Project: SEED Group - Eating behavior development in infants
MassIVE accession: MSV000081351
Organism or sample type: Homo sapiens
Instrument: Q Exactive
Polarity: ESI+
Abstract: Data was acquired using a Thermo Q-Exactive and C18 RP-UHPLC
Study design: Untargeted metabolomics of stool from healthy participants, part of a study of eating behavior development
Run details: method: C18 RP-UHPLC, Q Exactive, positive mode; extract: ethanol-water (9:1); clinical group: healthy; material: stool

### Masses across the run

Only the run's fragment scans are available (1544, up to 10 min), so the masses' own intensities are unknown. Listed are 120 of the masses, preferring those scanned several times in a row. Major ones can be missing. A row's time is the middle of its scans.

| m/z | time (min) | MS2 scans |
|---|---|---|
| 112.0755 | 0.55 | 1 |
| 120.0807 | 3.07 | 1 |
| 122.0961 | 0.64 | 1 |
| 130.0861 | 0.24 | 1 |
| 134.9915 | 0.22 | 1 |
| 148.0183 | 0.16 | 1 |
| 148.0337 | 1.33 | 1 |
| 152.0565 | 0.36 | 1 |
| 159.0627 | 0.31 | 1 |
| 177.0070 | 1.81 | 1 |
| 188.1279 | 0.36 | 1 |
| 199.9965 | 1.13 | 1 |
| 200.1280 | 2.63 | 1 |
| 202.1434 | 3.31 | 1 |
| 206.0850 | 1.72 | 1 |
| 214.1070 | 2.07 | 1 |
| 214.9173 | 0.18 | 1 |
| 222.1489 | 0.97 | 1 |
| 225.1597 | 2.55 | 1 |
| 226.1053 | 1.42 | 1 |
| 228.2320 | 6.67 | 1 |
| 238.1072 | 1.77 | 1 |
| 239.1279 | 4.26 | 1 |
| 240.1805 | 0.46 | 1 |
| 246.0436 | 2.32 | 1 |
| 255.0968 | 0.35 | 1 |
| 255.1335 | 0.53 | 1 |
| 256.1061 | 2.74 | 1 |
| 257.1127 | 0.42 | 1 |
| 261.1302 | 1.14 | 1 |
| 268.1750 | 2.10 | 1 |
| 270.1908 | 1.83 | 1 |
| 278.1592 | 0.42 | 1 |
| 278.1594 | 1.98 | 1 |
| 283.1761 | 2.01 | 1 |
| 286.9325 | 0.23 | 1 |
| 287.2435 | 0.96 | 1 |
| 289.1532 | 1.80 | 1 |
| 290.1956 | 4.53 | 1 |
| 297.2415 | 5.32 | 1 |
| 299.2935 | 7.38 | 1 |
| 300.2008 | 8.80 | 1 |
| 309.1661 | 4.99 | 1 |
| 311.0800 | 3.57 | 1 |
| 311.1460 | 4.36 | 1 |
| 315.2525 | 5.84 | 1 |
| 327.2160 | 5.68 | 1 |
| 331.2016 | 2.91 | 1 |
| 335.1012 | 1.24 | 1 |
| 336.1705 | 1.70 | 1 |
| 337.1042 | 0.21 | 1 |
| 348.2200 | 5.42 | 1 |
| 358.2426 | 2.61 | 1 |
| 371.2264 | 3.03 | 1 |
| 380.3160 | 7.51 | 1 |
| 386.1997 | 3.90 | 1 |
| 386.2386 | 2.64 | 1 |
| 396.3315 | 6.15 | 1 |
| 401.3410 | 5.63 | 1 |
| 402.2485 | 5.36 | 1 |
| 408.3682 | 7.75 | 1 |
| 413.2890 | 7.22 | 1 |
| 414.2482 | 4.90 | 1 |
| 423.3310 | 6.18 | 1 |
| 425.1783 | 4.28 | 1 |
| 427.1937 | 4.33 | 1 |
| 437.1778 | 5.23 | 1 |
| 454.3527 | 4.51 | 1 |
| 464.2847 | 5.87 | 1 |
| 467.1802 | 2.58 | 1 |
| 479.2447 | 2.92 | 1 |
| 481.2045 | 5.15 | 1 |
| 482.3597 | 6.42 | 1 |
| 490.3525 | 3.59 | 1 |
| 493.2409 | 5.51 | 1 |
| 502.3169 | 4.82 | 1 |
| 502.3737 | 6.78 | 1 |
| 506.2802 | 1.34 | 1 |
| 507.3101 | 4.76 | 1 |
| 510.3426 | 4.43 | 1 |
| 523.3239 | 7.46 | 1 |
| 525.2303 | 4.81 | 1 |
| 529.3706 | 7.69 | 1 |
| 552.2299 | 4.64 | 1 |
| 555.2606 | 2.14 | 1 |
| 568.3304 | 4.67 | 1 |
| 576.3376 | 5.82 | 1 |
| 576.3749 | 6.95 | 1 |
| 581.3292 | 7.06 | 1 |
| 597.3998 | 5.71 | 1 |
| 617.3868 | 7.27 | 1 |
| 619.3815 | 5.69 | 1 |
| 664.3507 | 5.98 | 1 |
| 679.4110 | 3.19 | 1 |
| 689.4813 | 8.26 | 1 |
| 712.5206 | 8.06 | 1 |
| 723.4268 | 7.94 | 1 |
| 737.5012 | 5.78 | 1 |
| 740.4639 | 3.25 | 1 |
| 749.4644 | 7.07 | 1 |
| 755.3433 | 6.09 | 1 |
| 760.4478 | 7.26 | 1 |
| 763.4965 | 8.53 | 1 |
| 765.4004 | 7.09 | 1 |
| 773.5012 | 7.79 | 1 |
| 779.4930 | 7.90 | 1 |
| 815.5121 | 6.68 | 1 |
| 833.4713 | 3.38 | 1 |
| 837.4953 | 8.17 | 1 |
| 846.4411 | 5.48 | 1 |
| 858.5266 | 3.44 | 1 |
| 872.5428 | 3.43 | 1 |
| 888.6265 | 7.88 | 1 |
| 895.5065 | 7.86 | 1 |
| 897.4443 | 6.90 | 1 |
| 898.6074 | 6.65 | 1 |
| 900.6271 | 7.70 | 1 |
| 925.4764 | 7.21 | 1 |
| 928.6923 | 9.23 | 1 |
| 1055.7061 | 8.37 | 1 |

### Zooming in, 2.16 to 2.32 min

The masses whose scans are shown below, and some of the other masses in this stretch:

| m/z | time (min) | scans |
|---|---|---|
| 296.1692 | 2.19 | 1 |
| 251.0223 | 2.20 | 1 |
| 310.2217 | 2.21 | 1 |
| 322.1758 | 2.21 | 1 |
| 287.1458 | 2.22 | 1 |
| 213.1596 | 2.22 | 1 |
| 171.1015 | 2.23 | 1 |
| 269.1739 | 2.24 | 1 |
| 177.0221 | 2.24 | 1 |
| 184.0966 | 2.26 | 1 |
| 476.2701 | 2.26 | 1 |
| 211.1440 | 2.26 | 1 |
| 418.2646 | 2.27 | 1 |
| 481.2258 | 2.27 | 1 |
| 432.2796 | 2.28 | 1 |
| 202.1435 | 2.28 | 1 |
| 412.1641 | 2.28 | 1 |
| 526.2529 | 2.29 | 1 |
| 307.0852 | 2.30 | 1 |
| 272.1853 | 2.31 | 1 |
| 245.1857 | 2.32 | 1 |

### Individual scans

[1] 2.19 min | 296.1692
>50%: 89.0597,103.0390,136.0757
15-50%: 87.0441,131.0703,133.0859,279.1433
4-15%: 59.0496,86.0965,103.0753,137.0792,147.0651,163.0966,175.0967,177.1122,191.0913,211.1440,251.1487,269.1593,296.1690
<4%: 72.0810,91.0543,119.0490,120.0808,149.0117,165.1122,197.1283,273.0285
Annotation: Best ion formula, uncertain: C12H26NO7+. Estimated probability 0.75.
Assigned peaks:
- m/z 59.0496 C3H7O+
- m/z 87.0441 C4H7O2+
- m/z 89.0597 C4H9O2+
- m/z 103.0390 C4H7O3+
- m/z 103.0753 C5H11O2+
- m/z 131.0703 C6H11O3+
- m/z 147.0651 C6H11O4+
- m/z 163.0966 C7H15O4+
- m/z 175.0967 C8H15O4+
- m/z 177.1122 C8H17O4+
- m/z 191.0913 C8H15O5+
- m/z 251.1487 C11H23O6+
- m/z 269.1593 C11H25O7+
- m/z 279.1433 C12H23O7+
- m/z 296.1690 C12H26NO7+ precursor

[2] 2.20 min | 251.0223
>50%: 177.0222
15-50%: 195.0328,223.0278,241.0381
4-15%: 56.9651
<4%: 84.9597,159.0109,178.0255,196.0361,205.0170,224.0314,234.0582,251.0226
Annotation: Likely calcium adduct ion: CaC10H11O5+. Estimated probability 0.95.

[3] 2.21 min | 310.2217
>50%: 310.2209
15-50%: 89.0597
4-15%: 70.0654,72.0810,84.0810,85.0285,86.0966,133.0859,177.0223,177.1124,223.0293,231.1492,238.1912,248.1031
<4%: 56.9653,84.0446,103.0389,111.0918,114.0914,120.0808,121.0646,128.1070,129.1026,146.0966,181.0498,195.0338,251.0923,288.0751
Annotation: Best ion formula, uncertain: C14H32NO6+. This scan alone may not settle the call. Estimated probability 0.73.
Assigned peaks:
- m/z 70.0654 C4H8N+
- m/z 72.0810 C4H10N+
- m/z 84.0446 C4H6NO+
- m/z 84.0810 C5H10N+
- m/z 85.0285 C4H5O2+
- m/z 86.0966 C5H12N+
- m/z 89.0597 C4H9O2+
- m/z 103.0389 C4H7O3+
- m/z 114.0914 C6H12NO+
- m/z 120.0808 C8H10N+
- m/z 121.0646 C8H9O+
- m/z 128.1070 C7H14NO+
- m/z 146.0966 C10H12N+
- m/z 177.1124 C8H17O4+
- m/z 310.2209 C14H32NO6+ precursor

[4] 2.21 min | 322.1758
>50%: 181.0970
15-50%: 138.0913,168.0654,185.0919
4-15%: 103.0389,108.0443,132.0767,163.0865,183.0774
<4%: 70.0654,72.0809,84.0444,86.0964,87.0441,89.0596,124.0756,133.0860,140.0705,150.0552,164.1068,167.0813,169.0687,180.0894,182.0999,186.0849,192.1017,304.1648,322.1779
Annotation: C16H24N3O4+; most likely C16H23N3O4 as [M+H]+. No structure assigned. This scan alone may not settle the call. Estimated probability 0.82.
Ranked candidates for C16H23N3O4 [M+H]+:
- Gly-Phe-Val, CC(C)C(NC(=O)C(Cc1ccccc1)NC(=O)CN)C(=O)O (20%)
- not listed (80%)
Assigned peaks:
- m/z 103.0389 C4H7O3+
- m/z 108.0443 C6H6NO+
- m/z 132.0767 C4H10N3O2+
- m/z 138.0913 C8H12NO+
- m/z 163.0865 C9H11N2O+
- m/z 168.0654 C8H10NO3+
- m/z 181.0970 C9H13N2O2+
- m/z 185.0919 C8H13N2O3+
- m/z 322.1779 C16H24N3O4+ precursor

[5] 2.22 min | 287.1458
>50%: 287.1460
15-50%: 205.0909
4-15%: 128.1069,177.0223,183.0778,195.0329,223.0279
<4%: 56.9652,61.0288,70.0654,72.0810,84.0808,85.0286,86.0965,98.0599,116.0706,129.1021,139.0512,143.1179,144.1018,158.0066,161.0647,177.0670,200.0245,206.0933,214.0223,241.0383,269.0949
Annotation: By mass alone: 144.1018 C7H14NO2+, 128.1069 C7H14NO+, 86.0965 C5H12N+, 72.0810 C4H10N+, 70.0654 C4H8N+.

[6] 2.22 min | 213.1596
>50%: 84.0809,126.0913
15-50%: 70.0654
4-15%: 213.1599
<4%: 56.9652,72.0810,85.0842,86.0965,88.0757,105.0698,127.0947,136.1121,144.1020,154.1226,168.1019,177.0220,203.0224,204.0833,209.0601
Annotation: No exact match. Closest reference: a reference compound, CCCC(=O)NCCCCNC(C)=O ([M+H]+ 201.1598), shifted by +12.0000 (+C). (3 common, 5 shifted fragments) Formula C11H20N2O2, [M+H]+. The scaffold is a hypothesis.
Assigned peaks:
- m/z 70.0654 C4H8N+
- m/z 72.0810 C4H10N+
- m/z 84.0809 C5H10N+
- m/z 86.0965 C5H12N+
- m/z 88.0757 C4H10NO+
- m/z 126.0913 C7H12NO+
- m/z 136.1121 C9H14N+
- m/z 154.1226 C9H16NO+
- m/z 213.1599 C11H21N2O2+ precursor

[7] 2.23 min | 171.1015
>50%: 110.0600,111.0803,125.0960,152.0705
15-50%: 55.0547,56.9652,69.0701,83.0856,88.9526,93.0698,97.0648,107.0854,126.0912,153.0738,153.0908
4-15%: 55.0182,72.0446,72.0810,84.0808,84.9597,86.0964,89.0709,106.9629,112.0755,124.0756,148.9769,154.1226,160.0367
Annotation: Composition C9H15O3+; not identified further. Estimated probability 0.99.
Assigned peaks:
- m/z 55.0182 C3H3O+
- m/z 55.0547 C4H7+
- m/z 69.0701 C5H9+
- m/z 83.0856 C6H11+
- m/z 93.0698 C7H9+
- m/z 97.0648 C6H9O+
- m/z 107.0854 C8H11+
- m/z 111.0803 C7H11O+
- m/z 125.0960 C8H13O+
- m/z 153.0908 C9H13O2+

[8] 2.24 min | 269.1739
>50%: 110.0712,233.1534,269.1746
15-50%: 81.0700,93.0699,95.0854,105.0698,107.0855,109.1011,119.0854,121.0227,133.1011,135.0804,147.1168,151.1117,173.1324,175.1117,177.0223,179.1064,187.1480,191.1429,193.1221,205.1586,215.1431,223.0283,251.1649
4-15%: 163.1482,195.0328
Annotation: Mass differences fit 2 H2O to 233.1534, 3 H2O to 215.1431, CH2O2 + H2O to 205.1586. By mass alone: 163.1482 C12H19+, 151.1117 C10H15O+, 147.1168 C11H15+, 135.0804 C9H11O+, 119.0854 C9H11+, 110.0712 C5H8N3+, 109.1011 C8H13+, 107.0855 C8H11+, 105.0698 C8H9+, 95.0854 C7H11+, 93.0699 C7H9+, 81.0700 C6H9+.

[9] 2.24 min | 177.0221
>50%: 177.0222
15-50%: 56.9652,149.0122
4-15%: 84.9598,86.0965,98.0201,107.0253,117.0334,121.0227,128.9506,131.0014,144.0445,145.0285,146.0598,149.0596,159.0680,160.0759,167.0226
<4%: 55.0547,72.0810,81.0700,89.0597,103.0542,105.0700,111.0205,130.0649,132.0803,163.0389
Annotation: Likely calcium adduct ion: CaC8H9O2+. Estimated probability 0.67.

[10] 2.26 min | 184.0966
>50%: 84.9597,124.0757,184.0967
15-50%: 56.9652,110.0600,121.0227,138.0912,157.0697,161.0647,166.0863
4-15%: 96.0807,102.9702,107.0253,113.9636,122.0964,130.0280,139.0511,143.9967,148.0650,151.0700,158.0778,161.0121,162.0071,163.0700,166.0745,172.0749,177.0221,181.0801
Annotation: Composition C9H14NO3+; not identified further. Estimated probability 1.00.
Assigned peaks:
- m/z 96.0807 C6H10N+
- m/z 110.0600 C6H8NO+
- m/z 122.0964 C8H12N+
- m/z 124.0757 C7H10NO+
- m/z 138.0912 C8H12NO+
- m/z 166.0863 C9H12NO2+
- m/z 184.0967 C9H14NO3+ precursor

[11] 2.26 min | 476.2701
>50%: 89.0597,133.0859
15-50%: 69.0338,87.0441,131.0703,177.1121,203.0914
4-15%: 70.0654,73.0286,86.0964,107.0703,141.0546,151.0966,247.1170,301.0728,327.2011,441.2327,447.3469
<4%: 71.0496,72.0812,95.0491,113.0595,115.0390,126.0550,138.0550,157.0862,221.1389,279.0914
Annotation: C19H42NO12+; most likely C19H38O12 as [M+NH4]+. No structure assigned. Estimated probability 0.89.
Assigned peaks:
- m/z 69.0338 C4H5O+
- m/z 73.0286 C3H5O2+
- m/z 87.0441 C4H7O2+
- m/z 89.0597 C4H9O2+
- m/z 107.0703 C4H11O3+
- m/z 131.0703 C6H11O3+
- m/z 141.0546 C7H9O3+
- m/z 151.0966 C6H15O4+
- m/z 177.1121 C8H17O4+
- m/z 203.0914 C9H15O5+
- m/z 247.1170 C11H19O6+
- m/z 327.2011 C14H31O8+
- m/z 441.2327 C19H37O11+

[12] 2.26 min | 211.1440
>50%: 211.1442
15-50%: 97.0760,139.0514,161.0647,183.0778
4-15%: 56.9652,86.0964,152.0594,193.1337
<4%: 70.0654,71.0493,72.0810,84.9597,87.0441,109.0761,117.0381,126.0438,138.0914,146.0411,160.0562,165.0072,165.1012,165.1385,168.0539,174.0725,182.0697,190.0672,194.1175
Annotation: Best ion formula, uncertain: C11H19N2O2+.

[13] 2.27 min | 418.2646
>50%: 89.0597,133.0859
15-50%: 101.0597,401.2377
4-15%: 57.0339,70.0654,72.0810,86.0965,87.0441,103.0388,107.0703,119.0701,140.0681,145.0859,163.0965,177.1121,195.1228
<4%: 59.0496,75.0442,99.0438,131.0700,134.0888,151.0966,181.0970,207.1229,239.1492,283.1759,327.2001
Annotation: C17H40NO10+; most likely C17H36O10 as [M+NH4]+. No structure assigned. Estimated probability 0.97. Likely class: Glycerolipids.
Ranked candidates for C17H36O10 [M+NH4]+:
- OCCOCCOCCOCCOCCOCC(O)COCCOCCO (in silico) (8%)
- OCCOCCOCCOCCOCC(O)COCCOCCOCCO (in silico) (7%)
- not listed (85%)
Assigned peaks:
- m/z 57.0339 C3H5O+
- m/z 87.0441 C4H7O2+
- m/z 89.0597 C4H9O2+
- m/z 101.0597 C5H9O2+
- m/z 103.0388 C4H7O3+
- m/z 107.0703 C4H11O3+
- m/z 119.0701 C5H11O3+
- m/z 145.0859 C7H13O3+
- m/z 163.0965 C7H15O4+
- m/z 177.1121 C8H17O4+
- m/z 195.1228 C8H19O5+
- m/z 401.2377 C17H37O10+

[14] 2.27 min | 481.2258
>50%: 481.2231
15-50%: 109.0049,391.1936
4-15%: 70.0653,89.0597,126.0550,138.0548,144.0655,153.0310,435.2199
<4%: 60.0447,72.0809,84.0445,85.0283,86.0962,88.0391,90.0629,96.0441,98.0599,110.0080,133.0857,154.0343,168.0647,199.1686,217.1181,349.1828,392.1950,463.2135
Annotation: Elutes with scan 11, and the two masses fit one molecule, C19H38O12, as [M+NH4]+ there and [M+Na]+ here. Without that clue: Mass differences fit CH2O2 to 435.2199. By mass alone: 144.0655 C6H10NO3+, 126.0550 C6H8NO2+, 89.0597 C4H9O2+, 88.0391 C3H6NO2+, 86.0962 C5H12N+, 85.0283 C4H5O2+, 84.0445 C4H6NO+, 72.0809 C4H10N+, 70.0653 C4H8N+, 60.0447 C2H6NO+.

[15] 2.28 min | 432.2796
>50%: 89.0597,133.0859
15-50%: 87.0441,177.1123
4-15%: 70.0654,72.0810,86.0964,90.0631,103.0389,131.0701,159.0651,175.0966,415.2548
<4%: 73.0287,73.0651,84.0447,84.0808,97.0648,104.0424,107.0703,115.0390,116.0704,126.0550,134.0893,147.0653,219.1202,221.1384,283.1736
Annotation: [M+NH4]+ of C18H38O10, probably Nonaethylene glycol, OCCOCCOCCOCCOCCOCCOCCOCCOCCO. Estimated probability 0.84.
Ranked candidates for C18H38O10 [M+NH4]+:
- Nonaethylene glycol, OCCOCCOCCOCCOCCOCCOCCOCCOCCO (84%)
- not listed (16%)
Assigned peaks:
- m/z 87.0441 C4H7O2+
- m/z 89.0597 C4H9O2+ (piece *CCOCCO)
- m/z 103.0389 C4H7O3+
- m/z 131.0701 C6H11O3+
- m/z 159.0651 C7H11O4+
- m/z 175.0966 C8H15O4+
- m/z 177.1123 C8H17O4+ (piece *CCOCCOCCOCCO)
- m/z 415.2548 C18H39O10+

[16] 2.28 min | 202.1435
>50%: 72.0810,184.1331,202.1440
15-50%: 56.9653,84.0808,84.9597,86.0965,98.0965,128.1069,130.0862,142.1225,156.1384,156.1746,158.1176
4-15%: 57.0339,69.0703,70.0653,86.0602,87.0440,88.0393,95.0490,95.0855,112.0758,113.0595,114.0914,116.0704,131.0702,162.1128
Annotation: C10H20NO3+; most likely C10H19NO3 as [M+H]+. No structure assigned. Estimated probability 0.91.
Assigned peaks:
- m/z 57.0339 C3H5O+
- m/z 69.0703 C5H9+
- m/z 70.0653 C4H8N+
- m/z 72.0810 C4H10N+
- m/z 84.0808 C5H10N+
- m/z 86.0602 C4H8NO+
- m/z 86.0965 C5H12N+
- m/z 87.0440 C4H7O2+
- m/z 88.0393 C3H6NO2+
- m/z 95.0490 C6H7O+
- m/z 95.0855 C7H11+
- m/z 98.0965 C6H12N+
- m/z 112.0758 C6H10NO+
- m/z 113.0595 C6H9O2+
- m/z 114.0914 C6H12NO+
- m/z 116.0704 C5H10NO2+
- m/z 128.1069 C7H14NO+
- m/z 130.0862 C6H12NO2+
- m/z 131.0702 C6H11O3+
- m/z 142.1225 C8H16NO+
- m/z 156.1384 C9H18NO+
- m/z 158.1176 C8H16NO2+
- m/z 162.1128 C7H16NO3+
- m/z 184.1331 C10H18NO2+
- m/z 202.1440 C10H20NO3+ precursor

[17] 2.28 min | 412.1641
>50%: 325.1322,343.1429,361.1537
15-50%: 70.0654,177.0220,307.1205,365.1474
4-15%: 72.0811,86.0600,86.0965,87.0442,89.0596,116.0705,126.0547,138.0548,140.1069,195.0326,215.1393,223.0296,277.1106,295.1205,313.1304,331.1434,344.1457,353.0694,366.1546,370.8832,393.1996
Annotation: By mass alone: 116.0705 C5H10NO2+, 89.0596 C4H9O2+, 87.0442 C4H7O2+, 86.0965 C5H12N+, 86.0600 C4H8NO+, 72.0811 C4H10N+, 70.0654 C4H8N+.

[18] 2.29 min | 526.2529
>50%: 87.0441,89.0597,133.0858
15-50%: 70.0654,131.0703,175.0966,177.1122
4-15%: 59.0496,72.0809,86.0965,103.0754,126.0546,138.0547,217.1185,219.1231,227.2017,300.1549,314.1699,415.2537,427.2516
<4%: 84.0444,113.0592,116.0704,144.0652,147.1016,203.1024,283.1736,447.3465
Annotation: By mass alone: 131.0703 C6H11O3+, 103.0754 C5H11O2+, 89.0597 C4H9O2+, 87.0441 C4H7O2+, 86.0965 C5H12N+, 72.0809 C4H10N+, 70.0654 C4H8N+, 59.0496 C3H7O+.

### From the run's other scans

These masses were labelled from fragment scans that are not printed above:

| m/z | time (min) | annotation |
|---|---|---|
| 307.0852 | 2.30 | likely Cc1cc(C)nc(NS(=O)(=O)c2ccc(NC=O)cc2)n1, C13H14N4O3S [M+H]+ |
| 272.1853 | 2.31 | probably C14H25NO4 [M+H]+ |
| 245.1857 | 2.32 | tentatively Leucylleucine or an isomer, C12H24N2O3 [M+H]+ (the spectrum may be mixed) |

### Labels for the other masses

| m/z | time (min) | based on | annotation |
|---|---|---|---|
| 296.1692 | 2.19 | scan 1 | tentatively C12H26NO7+ |
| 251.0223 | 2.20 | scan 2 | probably a calcium adduct ion |
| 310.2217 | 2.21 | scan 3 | tentatively C14H32NO6+ |
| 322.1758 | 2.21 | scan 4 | probably C16H23N3O4 [M+H]+ |
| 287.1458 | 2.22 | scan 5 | not assigned |
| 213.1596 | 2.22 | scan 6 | probably C11H20N2O2 [M+H]+ |
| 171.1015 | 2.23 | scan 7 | C9H15O3+ |
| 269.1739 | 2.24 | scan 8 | not assigned |
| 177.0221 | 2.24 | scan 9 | probably a calcium adduct ion |
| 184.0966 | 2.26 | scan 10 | C9H14NO3+ |
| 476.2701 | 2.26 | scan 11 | probably C19H38O12 [M+NH4]+ |
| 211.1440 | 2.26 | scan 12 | tentatively C11H19N2O2+ |
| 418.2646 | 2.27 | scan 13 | probably C17H36O10 [M+NH4]+ |
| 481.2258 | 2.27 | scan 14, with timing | probably [M+Na]+ of the molecule that gives 476.2701 (C19H38O12) |
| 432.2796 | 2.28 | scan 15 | likely Nonaethylene glycol, C18H38O10 [M+NH4]+, usually a lab contaminant |
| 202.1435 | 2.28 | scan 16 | probably C10H19NO3 [M+H]+ |
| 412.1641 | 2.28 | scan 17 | not assigned |
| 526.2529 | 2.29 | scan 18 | not assigned |

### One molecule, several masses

- At 2.26 min, 2 masses probably come from one molecule, C19H38O12: 476.2701 [M+NH4]+ and 481.2258 [M+Na]+.